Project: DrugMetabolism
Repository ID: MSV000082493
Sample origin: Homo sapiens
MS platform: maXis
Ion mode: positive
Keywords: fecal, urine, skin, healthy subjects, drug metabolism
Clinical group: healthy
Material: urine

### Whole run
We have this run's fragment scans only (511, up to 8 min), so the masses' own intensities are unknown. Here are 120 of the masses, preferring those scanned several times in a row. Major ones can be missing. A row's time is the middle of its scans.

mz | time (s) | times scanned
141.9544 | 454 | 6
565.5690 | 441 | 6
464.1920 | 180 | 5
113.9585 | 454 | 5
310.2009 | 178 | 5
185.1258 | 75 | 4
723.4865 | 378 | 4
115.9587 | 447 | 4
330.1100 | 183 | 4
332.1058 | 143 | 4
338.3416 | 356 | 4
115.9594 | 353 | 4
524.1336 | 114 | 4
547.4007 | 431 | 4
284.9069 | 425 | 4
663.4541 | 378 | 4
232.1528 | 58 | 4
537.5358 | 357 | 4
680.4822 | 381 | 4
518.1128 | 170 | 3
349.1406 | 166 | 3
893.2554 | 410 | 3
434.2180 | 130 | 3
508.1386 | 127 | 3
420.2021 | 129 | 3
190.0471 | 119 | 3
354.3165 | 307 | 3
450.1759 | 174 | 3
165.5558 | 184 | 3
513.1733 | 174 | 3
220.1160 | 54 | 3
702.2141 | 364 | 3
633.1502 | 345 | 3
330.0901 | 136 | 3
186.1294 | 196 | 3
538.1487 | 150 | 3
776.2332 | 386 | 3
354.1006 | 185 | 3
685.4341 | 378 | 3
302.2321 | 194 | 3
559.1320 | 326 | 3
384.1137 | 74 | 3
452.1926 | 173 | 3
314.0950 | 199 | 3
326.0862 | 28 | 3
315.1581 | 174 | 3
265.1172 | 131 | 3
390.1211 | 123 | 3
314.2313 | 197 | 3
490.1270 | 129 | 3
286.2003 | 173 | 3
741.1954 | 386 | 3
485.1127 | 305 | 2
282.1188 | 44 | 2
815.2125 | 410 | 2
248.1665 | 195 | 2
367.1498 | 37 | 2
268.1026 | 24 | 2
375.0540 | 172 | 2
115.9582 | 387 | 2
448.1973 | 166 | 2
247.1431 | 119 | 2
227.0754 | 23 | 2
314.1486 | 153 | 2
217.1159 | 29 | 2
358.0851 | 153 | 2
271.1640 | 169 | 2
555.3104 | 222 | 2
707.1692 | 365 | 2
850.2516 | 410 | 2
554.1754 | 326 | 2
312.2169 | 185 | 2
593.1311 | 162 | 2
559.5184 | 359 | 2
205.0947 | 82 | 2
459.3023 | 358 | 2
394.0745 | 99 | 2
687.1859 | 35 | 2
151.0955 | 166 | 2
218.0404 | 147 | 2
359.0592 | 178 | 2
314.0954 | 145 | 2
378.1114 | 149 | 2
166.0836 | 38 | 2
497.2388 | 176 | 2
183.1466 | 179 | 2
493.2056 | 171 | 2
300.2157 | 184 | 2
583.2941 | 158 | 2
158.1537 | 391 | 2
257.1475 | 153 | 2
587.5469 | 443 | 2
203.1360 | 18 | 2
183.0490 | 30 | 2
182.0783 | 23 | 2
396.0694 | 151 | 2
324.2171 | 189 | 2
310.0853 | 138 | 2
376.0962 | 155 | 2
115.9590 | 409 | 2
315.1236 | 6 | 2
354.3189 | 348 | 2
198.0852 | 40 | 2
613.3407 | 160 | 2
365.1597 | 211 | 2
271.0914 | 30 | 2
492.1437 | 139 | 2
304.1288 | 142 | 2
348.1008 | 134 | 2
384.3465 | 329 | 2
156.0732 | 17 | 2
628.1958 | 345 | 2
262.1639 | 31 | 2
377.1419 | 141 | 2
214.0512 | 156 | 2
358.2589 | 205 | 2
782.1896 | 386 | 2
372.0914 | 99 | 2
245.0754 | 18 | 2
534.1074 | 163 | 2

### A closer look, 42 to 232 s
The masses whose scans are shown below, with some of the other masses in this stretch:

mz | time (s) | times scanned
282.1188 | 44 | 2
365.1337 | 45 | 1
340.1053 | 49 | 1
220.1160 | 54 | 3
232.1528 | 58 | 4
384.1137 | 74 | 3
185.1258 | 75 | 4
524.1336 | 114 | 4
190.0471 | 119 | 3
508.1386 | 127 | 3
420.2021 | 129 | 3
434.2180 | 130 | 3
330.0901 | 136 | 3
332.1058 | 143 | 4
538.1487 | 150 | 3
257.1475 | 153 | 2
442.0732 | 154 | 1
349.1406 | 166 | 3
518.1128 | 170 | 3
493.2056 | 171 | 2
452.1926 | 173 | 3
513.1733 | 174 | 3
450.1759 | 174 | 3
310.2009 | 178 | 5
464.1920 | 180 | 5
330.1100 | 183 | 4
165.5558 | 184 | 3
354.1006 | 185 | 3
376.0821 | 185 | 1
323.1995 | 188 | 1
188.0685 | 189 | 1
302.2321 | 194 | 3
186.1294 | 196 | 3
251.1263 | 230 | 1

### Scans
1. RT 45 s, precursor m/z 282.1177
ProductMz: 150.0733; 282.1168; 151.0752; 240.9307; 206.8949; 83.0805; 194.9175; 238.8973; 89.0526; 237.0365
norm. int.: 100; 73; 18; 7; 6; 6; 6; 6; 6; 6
Composition C11H16N5O4+; not identified further. This scan alone may not settle the call.

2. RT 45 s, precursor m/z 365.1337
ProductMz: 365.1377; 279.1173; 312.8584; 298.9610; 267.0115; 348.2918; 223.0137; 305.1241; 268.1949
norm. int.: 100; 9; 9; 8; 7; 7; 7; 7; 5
Ion formula probably C20H22NaO5+. Another ion of the same compound would help confirm this.

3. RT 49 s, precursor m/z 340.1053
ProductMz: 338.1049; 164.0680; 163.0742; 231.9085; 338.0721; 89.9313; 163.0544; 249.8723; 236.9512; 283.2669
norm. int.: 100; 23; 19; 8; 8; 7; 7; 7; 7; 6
Ion formula probably C15H18NO8+. This scan alone may not settle the call. Some main peaks are unassigned, so the spectrum may be mixed.

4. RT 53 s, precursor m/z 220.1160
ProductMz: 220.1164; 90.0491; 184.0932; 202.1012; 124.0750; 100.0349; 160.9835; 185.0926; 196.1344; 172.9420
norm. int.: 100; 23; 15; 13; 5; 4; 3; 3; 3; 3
Composition C9H18NO5+; not identified further. This scan alone may not settle the call.

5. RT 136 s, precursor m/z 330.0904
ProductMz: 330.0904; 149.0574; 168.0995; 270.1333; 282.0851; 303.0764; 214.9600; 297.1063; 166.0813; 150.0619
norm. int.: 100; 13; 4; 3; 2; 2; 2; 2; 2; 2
Composition C16H16N3O3S+; not identified further. Another ion of the same compound would help confirm this.
Peak assignments:
- 330.0904 C16H16N3O3S+ (precursor)
- 303.0764 C15H15N2O3S+
- 282.0851 C15H12N3O3+

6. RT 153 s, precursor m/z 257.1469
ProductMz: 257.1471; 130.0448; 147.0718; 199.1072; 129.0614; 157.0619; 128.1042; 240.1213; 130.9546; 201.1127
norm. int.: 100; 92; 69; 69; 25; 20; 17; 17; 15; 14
Ion formula probably C12H21N2O4+. This scan alone may not settle the call.

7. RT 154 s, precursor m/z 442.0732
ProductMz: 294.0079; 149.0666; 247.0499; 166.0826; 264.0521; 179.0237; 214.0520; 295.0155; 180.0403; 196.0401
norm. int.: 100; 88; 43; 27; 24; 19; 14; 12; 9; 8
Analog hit: 5-hydroxyomeprazole | COc1ccc2[nH]c(S(=O)Cc3ncc(CO)c(OC)c3C)nc2c1 | [M+H]+ | delta +79.9568 | +O3S. Likely C17H19N3O7S2, observed as [M+H]+. The link is tentative.
Peak assignments:
- 214.0520 C9H12NO3S+
- 166.0826 C4H12N3O4+

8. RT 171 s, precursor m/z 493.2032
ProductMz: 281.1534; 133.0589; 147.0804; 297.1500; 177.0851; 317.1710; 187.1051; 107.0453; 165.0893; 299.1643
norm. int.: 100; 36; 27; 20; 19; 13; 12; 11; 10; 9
Likely formula C25H32O10 ([M+H]+, ion C25H33O10+). This scan alone may not settle the call.
Peak assignments:
- 317.1710 C19H25O4+
- 299.1643 C19H23O3+
- 281.1534 C19H21O2+
- 165.0893 C10H13O2+
- 147.0804 C10H11O+

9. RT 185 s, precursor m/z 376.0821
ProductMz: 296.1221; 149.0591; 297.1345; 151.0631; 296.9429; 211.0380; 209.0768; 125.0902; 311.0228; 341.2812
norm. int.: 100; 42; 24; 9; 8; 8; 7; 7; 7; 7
Likely formula C16H19NO6S ([M+Na]+, ion C16H19NNaO6S+). Another ion of the same compound would help confirm this.
Peak assignments:
- 296.1221 C16H19NNaO3+
- 209.0768 C9H14NaO4+
- 149.0591 C9H9O2+

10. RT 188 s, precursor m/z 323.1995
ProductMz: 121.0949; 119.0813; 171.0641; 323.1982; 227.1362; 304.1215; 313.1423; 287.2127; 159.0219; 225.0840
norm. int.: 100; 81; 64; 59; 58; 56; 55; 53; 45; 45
Low-mass fragments fit 121.0949 C4H13N2O2+.

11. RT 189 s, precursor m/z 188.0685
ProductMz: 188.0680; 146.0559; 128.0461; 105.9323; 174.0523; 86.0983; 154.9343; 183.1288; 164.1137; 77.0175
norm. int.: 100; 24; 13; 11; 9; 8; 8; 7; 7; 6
Composition C11H10NO2+; not identified further. This scan alone may not settle the call.

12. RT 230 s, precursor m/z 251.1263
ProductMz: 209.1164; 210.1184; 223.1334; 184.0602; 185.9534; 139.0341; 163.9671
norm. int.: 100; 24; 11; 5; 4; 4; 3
Composition C14H19O4+; not identified further.
Peak assignments:
- 223.1334 C13H19O3+
- 209.1164 C12H17O3+
Possible structures for C14H20O5 [M+H-H2O]+ (probability):
- CCCCCc1oc(CCC(=O)O)c(C(=O)O)c1C: 25%
- none of these: 75%

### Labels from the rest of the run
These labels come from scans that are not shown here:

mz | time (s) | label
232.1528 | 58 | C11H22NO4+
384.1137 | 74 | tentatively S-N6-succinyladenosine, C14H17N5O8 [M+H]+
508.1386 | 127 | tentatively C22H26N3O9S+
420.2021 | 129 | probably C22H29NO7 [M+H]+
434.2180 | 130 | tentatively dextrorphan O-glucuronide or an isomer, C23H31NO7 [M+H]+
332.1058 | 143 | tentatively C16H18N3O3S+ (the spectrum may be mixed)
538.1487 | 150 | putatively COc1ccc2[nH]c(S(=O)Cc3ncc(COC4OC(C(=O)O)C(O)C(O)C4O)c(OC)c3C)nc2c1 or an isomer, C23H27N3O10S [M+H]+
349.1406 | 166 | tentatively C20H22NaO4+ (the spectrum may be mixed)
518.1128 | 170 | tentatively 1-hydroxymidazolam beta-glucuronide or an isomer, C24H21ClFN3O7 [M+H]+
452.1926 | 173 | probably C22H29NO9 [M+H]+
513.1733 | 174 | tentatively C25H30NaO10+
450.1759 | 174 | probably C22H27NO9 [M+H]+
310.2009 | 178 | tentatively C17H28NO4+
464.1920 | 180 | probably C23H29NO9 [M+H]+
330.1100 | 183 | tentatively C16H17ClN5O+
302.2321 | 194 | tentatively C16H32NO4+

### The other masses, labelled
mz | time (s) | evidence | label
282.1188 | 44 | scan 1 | probably C11H16N5O4+
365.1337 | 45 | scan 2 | tentatively C20H22NaO5+
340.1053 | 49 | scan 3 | tentatively C15H18NO8+ (the spectrum may be mixed)
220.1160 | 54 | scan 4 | probably C9H18NO5+
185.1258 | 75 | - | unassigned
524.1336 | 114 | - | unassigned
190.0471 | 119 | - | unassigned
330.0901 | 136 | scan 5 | probably C16H16N3O3S+
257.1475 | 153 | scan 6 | tentatively C12H21N2O4+
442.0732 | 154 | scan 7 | probably C17H19N3O7S2 [M+H]+
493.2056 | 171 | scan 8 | probably C25H32O10 [M+H]+
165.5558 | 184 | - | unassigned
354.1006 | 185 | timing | probably [M+H]+ of the molecule that gives 376.0821 (C16H19NO6S)
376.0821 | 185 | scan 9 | probably C16H19NO6S [M+Na]+
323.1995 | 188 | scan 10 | unassigned
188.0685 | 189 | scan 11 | probably C11H10NO2+
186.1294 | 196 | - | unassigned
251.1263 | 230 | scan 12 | C14H19O4+

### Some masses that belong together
- At 185 s, 2 masses probably come from one molecule, C16H19NO6S: 376.0821 [M+Na]+ and 354.1006 [M+H]+.